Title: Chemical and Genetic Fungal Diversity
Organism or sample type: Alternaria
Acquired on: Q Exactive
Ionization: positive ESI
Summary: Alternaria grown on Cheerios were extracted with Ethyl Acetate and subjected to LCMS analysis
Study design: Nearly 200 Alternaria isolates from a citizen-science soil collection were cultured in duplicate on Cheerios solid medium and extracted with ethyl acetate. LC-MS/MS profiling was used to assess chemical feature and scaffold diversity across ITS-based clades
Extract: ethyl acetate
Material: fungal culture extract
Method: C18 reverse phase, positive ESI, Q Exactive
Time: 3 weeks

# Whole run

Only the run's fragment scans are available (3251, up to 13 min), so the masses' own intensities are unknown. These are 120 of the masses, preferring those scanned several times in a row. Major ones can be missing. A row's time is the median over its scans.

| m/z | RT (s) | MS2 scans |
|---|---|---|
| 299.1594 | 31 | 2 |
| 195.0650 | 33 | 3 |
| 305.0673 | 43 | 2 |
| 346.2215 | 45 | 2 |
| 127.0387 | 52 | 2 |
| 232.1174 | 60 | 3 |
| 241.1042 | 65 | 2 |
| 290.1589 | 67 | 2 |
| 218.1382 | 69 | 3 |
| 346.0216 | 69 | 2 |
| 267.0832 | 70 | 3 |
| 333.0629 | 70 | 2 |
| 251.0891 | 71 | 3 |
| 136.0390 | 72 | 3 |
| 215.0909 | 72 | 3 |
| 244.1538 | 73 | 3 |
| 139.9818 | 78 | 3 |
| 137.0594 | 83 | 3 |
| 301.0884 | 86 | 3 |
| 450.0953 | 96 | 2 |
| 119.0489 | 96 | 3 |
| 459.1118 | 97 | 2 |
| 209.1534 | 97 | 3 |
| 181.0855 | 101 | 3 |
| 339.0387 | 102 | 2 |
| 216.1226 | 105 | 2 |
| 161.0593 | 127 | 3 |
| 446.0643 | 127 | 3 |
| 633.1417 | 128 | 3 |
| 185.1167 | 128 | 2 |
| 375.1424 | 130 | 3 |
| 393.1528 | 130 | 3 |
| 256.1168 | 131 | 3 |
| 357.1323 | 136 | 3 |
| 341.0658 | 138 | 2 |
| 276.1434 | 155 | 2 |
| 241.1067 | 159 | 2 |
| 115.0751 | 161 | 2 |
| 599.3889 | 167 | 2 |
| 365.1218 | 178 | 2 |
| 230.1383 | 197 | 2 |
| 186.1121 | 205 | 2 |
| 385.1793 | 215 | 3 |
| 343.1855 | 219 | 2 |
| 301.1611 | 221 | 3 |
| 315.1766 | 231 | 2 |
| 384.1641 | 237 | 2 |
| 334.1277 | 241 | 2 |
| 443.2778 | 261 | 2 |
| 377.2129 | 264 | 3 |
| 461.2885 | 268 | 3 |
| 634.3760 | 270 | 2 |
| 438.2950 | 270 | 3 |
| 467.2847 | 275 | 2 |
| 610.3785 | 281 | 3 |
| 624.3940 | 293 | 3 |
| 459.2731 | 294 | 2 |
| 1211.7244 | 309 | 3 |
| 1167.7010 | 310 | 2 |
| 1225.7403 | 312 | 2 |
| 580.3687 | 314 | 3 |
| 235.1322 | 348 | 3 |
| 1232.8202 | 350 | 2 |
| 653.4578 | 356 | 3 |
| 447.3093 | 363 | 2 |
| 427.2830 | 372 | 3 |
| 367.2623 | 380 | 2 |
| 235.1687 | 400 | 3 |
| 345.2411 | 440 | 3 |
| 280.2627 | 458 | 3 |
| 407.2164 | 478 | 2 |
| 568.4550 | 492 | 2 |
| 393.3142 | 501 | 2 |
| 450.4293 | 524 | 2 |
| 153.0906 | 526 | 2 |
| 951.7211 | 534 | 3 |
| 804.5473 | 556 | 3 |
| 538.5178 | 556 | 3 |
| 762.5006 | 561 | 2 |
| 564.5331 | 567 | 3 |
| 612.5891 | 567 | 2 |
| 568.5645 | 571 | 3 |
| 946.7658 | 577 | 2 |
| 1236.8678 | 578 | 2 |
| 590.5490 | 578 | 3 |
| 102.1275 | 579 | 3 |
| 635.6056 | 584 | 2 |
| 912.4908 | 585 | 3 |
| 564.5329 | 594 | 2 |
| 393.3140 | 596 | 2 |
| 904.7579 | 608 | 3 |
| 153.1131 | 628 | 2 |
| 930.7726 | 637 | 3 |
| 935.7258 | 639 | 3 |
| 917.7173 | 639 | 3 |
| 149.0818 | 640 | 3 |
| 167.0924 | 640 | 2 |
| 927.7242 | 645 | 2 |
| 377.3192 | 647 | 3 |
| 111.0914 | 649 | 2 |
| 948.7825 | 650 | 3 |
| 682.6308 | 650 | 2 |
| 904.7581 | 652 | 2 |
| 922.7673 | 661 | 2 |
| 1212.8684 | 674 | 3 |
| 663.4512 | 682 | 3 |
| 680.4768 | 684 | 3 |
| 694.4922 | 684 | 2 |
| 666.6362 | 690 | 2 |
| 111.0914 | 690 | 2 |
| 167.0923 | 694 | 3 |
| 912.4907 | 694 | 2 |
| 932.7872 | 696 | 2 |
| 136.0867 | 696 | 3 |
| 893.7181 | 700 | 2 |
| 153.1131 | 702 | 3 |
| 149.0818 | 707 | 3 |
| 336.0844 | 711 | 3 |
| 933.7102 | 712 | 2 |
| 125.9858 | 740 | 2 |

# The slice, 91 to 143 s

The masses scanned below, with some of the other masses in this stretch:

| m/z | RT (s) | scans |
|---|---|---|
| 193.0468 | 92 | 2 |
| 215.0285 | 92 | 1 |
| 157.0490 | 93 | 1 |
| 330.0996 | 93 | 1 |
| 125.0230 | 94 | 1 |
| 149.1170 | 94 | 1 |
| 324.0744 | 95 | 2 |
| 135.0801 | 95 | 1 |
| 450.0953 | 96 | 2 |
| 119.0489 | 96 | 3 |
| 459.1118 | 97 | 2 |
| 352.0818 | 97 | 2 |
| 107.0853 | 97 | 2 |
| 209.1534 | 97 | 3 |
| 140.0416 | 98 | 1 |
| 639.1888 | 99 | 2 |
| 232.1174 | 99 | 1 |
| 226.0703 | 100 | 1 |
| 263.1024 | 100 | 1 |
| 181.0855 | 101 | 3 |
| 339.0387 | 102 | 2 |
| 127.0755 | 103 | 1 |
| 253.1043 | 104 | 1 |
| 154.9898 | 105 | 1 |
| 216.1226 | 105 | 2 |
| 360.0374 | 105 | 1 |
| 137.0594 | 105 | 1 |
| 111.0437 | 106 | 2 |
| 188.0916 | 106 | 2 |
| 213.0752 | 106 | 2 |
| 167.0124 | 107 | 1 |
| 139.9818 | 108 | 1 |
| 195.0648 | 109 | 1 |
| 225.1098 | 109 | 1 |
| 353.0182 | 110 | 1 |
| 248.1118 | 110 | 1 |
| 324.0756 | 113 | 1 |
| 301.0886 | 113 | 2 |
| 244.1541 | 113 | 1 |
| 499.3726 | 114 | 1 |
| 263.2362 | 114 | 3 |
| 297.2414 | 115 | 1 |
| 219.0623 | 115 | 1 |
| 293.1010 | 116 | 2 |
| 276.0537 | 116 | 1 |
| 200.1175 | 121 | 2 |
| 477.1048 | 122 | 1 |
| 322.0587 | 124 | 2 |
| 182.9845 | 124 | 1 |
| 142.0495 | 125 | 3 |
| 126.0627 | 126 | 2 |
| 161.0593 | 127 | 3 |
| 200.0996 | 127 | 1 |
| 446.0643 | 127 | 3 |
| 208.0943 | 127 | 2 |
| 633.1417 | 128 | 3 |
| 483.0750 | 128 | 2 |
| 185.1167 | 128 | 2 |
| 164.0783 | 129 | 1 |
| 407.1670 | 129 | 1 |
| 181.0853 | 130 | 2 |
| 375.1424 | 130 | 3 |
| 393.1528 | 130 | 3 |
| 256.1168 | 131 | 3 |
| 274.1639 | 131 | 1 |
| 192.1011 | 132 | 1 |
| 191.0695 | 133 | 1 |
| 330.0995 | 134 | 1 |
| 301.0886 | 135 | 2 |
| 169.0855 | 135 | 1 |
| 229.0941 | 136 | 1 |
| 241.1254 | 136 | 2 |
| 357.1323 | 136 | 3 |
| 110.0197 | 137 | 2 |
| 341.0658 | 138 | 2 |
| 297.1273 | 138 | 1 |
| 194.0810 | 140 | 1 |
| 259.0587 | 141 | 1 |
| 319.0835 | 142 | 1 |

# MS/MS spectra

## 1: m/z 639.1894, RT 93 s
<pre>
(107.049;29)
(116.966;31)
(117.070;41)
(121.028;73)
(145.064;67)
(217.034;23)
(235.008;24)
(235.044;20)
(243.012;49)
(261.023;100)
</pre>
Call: Best formula C29H34O16 as [M+H]+; not identified further.
Peak assignments:
- 107.049 = C7H7O+
- 117.070 = C9H9+
- 121.028 = C7H5O2+
- 145.064 = C10H9O+
- 217.034 = C8H9O7+
- 235.008 = C7H7O9+
- 235.044 = C8H11O8+
- 243.012 = C9H7O8+
- 261.023 = C9H9O9+

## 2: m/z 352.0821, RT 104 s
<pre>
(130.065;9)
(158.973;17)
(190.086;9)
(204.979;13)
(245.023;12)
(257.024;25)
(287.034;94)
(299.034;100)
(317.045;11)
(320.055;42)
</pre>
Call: Ion C13H20Cl2N3O4+, likely [M+NH4]+ of C13H16Cl2N2O4; structure open.
Peak assignments:
- 130.065 = C9H8N+
- 190.086 = C11H12NO2+
- 204.979 = C6H5Cl2N3O+•
- 245.023 = C10H11Cl2N2O+
- 257.024 = C11H11Cl2N2O+
- 287.034 = C12H13Cl2N2O2+
- 299.034 = C13H13Cl2N2O2+ (2 H2O + NH3 lost)
- 317.045 = C13H15Cl2N2O3+ (H2O + NH3 lost)
- 320.055 = C12H16Cl2N3O3+ (CH4O lost)
Possible structures for C13H16Cl2N2O4 [M+NH4]+ (probability):
- 0.47 CC(=O)Nc1ccc(C(O)C(CO)NC(=O)C(Cl)Cl)cc1
- 0.53 something else

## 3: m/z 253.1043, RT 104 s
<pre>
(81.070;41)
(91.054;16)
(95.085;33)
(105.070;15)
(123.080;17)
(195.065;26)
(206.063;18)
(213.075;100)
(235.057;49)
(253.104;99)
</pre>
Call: Ion formula probably C11H18NaO5+. This ion alone may not settle the call.

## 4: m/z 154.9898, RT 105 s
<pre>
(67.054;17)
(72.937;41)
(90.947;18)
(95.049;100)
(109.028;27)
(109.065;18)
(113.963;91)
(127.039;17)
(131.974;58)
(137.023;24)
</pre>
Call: Probably not a sample metabolite as such: iron adduct ion, FeC4H7N2O+. A better scan would help confirm this.

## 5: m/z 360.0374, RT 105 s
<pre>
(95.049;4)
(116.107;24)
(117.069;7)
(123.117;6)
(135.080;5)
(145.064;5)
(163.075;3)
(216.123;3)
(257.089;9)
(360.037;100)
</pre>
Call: Low-mass fragments fit 135.080 C9H11O+, 123.117 C9H15+, 117.069 C9H9+, 116.107 C6H14NO+, 95.049 C6H7O+. Formula: undetermined. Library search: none.

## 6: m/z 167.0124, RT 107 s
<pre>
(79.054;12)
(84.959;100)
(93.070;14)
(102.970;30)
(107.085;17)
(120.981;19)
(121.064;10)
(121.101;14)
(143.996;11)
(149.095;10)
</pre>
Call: Probably not a sample metabolite as such: calcium adduct ion, CaC5H7N2O2+.

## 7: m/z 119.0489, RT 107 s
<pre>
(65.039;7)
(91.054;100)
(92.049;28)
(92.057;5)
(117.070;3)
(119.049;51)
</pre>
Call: The ion is C8H7O+.
Peak assignments:
- 65.039 = C5H5+ (C3H2O lost)
- 91.054 = C7H7+ (CO lost)
- 119.049 = C8H7O+ precursor

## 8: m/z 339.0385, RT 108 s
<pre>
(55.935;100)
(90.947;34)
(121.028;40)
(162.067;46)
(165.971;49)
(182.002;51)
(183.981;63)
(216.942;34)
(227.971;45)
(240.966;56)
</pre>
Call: Probably not a sample metabolite as such: iron adduct ion, FeC13H17NO6+.

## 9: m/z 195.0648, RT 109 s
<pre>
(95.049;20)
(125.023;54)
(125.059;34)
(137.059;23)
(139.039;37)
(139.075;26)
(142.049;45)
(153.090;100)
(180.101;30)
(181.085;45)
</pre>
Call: Ion C10H11O4+, likely [M+H]+ of C10H10O4; structure open.
Peak assignments:
- 95.049 = C6H7O+
- 125.023 = C6H5O3+ (C4H6O lost)
- 125.059 = C7H9O2+ (C3H2O2 lost)
- 137.059 = C8H9O2+ (C2H2O2 lost)
- 139.039 = C7H7O3+ (C3H4O lost)
- 139.075 = C8H11O2+ (C2O2 lost)

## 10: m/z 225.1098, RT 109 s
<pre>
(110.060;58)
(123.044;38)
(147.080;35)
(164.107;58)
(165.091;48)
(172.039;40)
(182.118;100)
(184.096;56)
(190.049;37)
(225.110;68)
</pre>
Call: Ion formula probably C10H18NaO4+. A better scan would help confirm this.

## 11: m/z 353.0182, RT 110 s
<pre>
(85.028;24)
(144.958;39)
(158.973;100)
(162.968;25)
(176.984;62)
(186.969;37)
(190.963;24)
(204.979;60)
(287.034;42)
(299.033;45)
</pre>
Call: Probably not a sample metabolite as such: iron adduct ion, FeC13H15NO7+.

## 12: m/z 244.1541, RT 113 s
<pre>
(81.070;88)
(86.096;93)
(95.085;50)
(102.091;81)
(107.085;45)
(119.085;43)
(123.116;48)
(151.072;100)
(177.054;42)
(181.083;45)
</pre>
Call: The ion is C12H22NO4+. A better scan would help confirm this.
Peak assignments:
- 81.070 = C6H9+
- 86.096 = C5H12N+
- 95.085 = C7H11+
- 102.091 = C5H12NO+
- 107.085 = C8H11+
- 119.085 = C9H11+
- 123.116 = C9H15+

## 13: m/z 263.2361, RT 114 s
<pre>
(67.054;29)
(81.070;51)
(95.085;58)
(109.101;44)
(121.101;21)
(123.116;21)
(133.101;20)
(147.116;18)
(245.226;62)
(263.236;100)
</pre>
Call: The ion is C18H31O+. Likely class: Fatty Acyls.
Peak assignments:
- 67.054 = C5H7+
- 81.070 = C6H9+
- 95.085 = C7H11+
- 109.101 = C8H13+
- 121.101 = C9H13+
- 123.116 = C9H15+
- 133.101 = C10H13+
- 147.116 = C11H15+
- 245.226 = C18H29+ (H2O lost)
- 263.236 = C18H31O+ precursor

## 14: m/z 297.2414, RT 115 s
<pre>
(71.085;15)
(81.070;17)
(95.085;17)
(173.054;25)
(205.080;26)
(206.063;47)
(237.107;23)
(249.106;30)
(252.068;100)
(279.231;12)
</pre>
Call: The ion is C18H33O3+. Some main peaks are unassigned, so the spectrum may be mixed.

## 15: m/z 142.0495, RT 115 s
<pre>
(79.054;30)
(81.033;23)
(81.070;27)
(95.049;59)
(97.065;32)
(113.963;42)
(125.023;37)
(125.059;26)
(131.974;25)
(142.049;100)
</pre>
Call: The ion is C6H8NO3+.

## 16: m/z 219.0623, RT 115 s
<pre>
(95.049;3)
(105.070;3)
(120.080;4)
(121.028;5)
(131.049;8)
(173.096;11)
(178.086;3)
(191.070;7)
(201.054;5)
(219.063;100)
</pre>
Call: Low-mass fragments fit 105.070 C8H9+, 95.049 C6H7O+. Formula: undetermined. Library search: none.

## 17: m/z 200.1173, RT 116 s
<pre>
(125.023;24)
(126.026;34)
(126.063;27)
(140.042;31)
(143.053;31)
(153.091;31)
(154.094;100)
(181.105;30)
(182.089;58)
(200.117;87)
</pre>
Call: Formula: undetermined. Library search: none.

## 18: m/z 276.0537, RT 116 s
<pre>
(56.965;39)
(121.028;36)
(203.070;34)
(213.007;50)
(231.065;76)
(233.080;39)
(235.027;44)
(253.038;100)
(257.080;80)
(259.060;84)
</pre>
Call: Reads as metal adduct ion.

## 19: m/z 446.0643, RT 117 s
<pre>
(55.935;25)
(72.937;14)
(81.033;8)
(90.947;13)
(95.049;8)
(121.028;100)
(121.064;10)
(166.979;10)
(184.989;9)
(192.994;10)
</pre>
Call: Low-mass fragments fit 121.064 C8H9O+, 95.049 C6H7O+, 81.033 C5H5O+. Formula: undetermined. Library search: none.

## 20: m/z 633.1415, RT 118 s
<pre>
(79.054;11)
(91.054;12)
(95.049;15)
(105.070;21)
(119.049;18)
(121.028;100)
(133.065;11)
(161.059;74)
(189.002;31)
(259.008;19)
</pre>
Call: Low-mass fragments fit 105.070 C8H9+, 95.049 C6H7O+, 91.054 C7H7+, 79.054 C6H7+. Formula: undetermined. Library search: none.

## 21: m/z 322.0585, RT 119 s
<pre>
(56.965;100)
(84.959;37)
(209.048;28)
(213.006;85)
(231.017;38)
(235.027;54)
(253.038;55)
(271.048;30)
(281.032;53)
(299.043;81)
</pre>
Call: Probably not a sample metabolite as such: calcium adduct ion, CaC13H16NO6+.

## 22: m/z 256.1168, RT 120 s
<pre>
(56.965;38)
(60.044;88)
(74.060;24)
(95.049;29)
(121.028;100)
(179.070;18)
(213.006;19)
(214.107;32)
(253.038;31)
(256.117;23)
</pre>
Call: Ion formula probably C12H18NO5+.
Peak assignments:
- 60.044 = C2H6NO+
- 74.060 = C3H8NO+
- 95.049 = C6H7O+
- 121.028 = C7H5O2+
- 179.070 = C10H11O3+ (C2H7NO2 lost)
- 214.107 = C10H16NO4+ (C2H2O lost)
- 256.117 = C12H18NO5+ precursor

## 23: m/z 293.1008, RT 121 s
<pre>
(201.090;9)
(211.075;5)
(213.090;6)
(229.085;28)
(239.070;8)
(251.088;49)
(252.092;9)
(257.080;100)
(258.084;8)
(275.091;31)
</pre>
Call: Likely Altenuene, COc1cc(O)c2c(c1)C1=CC(O)C(O)CC1(C)OC2=O or a close isomer (C15H16O6, [M+H]+).
Peak assignments:
- 201.090 = C13H13O2+ (C2H4O4 lost)
- 211.075 = C14H11O2+
- 213.090 = C14H13O2+ (CH4O4 lost)
- 229.085 = C14H13O3+ (CH2O2 + H2O lost)
- 239.070 = C15H11O3+ (3 H2O lost)
- 257.080 = C15H13O4+ (2 H2O lost)
- 275.091 = C15H15O5+ (H2O lost)
Possible structures for C15H16O6 [M+H]+ (probability):
- 0.48 Altenuene, COc1cc(O)c2c(c1)C1=CC(O)C(O)CC1(C)OC2=O
- 0.52 something else

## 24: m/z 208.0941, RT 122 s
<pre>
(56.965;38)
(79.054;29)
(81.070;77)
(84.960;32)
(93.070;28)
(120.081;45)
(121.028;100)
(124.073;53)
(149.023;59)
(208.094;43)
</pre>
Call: Ion C9H15NNaO3+, likely [M+Na]+ of C9H15NO3; structure open. This ion alone may not settle the call.
Peak assignments:
- 79.054 = C6H7+
- 81.070 = C6H9+
- 93.070 = C7H9+
- 120.081 = C8H10N+
- 121.028 = C7H5O2+
- 124.073 = C5H11NNaO+ (C4H4O2 lost)
- 208.094 = C9H15NNaO3+ precursor

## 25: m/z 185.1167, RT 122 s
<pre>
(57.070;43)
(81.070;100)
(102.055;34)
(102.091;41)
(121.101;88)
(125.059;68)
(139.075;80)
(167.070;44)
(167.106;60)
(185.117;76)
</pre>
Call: Ion C10H17O3+, likely [M+H]+ of C10H16O3; structure open.
Peak assignments:
- 57.070 = C4H9+
- 81.070 = C6H9+
- 121.101 = C9H13+ (CH2O2 + H2O lost)
- 125.059 = C7H9O2+ (C3H8O lost)
- 139.075 = C8H11O2+ (C2H6O lost)
- 167.106 = C10H15O2+ (H2O lost)
- 185.117 = C10H17O3+ precursor

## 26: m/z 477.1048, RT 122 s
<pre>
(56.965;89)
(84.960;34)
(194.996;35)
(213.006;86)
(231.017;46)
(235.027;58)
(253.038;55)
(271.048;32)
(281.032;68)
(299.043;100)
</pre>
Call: Reads as metal adduct ion.

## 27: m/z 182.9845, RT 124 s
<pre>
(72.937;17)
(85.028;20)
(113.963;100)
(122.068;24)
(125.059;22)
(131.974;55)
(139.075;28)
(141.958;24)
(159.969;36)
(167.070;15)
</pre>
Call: Probably not a sample metabolite as such: iron adduct ion, FeC5H7N2O2+.

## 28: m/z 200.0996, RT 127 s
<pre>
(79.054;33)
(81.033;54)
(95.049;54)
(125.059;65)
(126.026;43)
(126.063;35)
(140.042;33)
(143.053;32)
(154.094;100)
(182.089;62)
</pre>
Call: Ion C10H15O4+, likely [M+H]+ of C10H14O4; structure open. The selected precursor is its M+1 isotope peak.

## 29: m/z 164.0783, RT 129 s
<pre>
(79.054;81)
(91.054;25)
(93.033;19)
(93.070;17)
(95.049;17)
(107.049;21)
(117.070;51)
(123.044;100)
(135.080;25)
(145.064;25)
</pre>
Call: Low-mass fragments fit 95.049 C6H7O+. Formula: undetermined. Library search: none.

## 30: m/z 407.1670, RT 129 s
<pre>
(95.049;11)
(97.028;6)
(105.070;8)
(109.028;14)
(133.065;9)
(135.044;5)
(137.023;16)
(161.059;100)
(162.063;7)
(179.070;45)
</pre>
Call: Ion formula probably C19H28NaO8+. This ion alone may not settle the call.
Peak assignments:
- 95.049 = C6H7O+
- 97.028 = C5H5O2+
- 105.070 = C8H9+
- 109.028 = C6H5O2+
- 133.065 = C9H9O+
- 135.044 = C8H7O2+
- 137.023 = C7H5O3+
- 161.059 = C10H9O2+
- 179.070 = C10H11O3+

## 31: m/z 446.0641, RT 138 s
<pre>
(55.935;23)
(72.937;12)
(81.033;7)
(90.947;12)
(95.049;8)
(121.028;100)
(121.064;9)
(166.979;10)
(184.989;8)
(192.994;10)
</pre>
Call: Low-mass fragments fit 121.064 C8H9O+, 95.049 C6H7O+, 81.033 C5H5O+. Formula: undetermined. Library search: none.

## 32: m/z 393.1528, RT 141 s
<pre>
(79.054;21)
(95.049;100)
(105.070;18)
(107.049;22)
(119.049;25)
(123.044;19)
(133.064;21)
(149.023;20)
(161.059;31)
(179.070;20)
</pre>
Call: Ion formula probably C20H25O8+.
Peak assignments:
- 79.054 = C6H7+
- 95.049 = C6H7O+
- 105.070 = C8H9+
- 107.049 = C7H7O+
- 119.049 = C8H7O+
- 123.044 = C7H7O2+
- 133.064 = C9H9O+
- 149.023 = C8H5O3+
- 161.059 = C10H9O2+
- 179.070 = C10H11O3+
Possible structures (probability):
- 0.19 Vermiculine, CC(=O)CC1CCC(=O)C=CC(=O)OC(CC(C)=O)CCC(=O)C=CC(=O)O1 as [M+H]+
- 0.10 Diplopyrone, CC(O)C1C=CC2OC(=O)C=CC2O1 as [2M+H]+
- 0.03 Diplobifuranylone D, CC(O)C1C=CC(C2C=CC(=O)O2)O1 as [2M+H]+
- 0.68 something else

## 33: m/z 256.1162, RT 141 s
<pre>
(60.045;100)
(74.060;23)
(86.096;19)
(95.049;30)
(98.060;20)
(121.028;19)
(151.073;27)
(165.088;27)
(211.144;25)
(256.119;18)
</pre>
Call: Ion formula probably C12H18NO5+.
Peak assignments:
- 60.045 = C2H6NO+
- 74.060 = C3H8NO+
- 86.096 = C5H12N+
- 95.049 = C6H7O+
- 98.060 = C5H8NO+
- 121.028 = C7H5O2+
- 256.119 = C12H18NO5+ precursor

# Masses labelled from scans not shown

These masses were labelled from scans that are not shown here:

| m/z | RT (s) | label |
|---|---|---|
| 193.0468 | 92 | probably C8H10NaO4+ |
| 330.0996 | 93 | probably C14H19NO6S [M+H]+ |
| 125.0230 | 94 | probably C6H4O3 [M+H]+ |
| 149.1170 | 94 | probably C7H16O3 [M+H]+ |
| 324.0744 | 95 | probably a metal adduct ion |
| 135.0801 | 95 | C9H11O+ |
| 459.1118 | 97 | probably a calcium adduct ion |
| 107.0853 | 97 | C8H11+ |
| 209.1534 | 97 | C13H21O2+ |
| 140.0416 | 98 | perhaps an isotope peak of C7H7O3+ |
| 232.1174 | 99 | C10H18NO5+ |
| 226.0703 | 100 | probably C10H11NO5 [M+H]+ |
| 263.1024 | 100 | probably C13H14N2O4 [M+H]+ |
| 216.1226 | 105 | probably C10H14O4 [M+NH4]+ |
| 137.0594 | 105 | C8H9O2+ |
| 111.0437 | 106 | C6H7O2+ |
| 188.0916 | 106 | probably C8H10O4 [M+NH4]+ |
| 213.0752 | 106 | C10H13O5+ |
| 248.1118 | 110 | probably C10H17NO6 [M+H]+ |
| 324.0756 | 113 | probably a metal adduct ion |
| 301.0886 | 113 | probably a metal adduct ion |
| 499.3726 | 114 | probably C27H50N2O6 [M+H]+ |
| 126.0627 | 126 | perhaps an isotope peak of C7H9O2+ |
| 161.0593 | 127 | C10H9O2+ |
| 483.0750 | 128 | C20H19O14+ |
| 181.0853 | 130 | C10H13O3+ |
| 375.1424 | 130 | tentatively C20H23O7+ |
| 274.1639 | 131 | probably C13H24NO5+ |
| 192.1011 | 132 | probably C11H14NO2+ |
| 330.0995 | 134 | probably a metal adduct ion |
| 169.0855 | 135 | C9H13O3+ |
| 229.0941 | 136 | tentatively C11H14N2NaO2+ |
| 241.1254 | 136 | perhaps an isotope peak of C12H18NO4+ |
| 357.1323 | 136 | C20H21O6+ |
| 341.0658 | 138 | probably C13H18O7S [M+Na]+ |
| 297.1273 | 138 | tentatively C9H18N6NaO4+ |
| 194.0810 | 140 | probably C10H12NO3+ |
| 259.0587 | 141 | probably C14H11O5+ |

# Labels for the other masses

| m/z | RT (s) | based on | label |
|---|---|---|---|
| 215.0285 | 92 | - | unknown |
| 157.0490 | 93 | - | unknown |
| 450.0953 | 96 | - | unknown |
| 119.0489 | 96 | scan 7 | C8H7O+ |
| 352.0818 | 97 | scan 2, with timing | probably C13H16Cl2N2O4 [M+NH4]+, though it may just be [M+Na]+ of the molecule that gives 330.0996 (C14H19NO6S) |
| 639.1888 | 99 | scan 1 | probably C29H34O16 [M+H]+ |
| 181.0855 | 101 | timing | probably [M+H-H2O]+ of the molecule that gives 216.1226 (C10H14O4) |
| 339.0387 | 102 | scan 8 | probably an iron adduct ion |
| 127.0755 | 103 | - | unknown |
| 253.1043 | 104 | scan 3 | tentatively C11H18NaO5+ |
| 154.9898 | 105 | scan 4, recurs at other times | probably an iron adduct ion (perhaps background, or a peak's tail) |
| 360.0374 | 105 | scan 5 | unknown |
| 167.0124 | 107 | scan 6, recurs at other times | probably a calcium adduct ion (perhaps background, or a peak's tail) |
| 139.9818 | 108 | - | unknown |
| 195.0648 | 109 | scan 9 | probably C10H10O4 [M+H]+ |
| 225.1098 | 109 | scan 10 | tentatively C10H18NaO4+ |
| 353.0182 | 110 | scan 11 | probably an iron adduct ion |
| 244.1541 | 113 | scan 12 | probably C12H22NO4+ |
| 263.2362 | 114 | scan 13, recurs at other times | C18H31O+ (perhaps background, or a peak's tail) |
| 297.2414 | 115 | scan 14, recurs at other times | probably C18H33O3+ (the spectrum may be mixed) (perhaps background, or a peak's tail) |
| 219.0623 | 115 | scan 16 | unknown |
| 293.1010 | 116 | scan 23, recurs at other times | likely Altenuene or an isomer, C15H16O6 [M+H]+ (perhaps background, or a peak's tail) |
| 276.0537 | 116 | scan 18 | probably a metal adduct ion |
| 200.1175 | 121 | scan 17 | unknown |
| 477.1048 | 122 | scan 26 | probably a metal adduct ion |
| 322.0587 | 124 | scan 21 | probably a calcium adduct ion |
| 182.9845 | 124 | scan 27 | probably an iron adduct ion |
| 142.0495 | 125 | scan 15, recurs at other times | probably C6H8NO3+ (perhaps background, or a peak's tail) |
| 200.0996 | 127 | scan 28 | perhaps an isotope peak of C10H15O4+ |
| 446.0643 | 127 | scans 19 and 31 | unknown |
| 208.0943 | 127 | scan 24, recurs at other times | probably C9H15NO3 [M+Na]+ (perhaps background, or a peak's tail) |
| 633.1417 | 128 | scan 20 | unknown |
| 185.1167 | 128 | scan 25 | probably C10H16O3 [M+H]+ |
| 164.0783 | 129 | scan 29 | unknown |
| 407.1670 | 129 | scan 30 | tentatively C19H28NaO8+ |
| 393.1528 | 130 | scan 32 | tentatively C20H25O8+ |
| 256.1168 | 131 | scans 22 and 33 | tentatively C12H18NO5+ |
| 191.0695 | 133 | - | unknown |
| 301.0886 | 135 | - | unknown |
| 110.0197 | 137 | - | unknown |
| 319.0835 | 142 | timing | probably [M+H]+ of the molecule that gives 341.0658 (C13H18O7S) |

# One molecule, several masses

- At 105 s, 2 masses probably come from one molecule, C10H14O4: 216.1226 [M+NH4]+ and 181.0855 [M+H-H2O]+.
- At 138 s, 2 masses probably come from one molecule, C13H18O7S: 341.0658 [M+Na]+ and 319.0835 [M+H]+.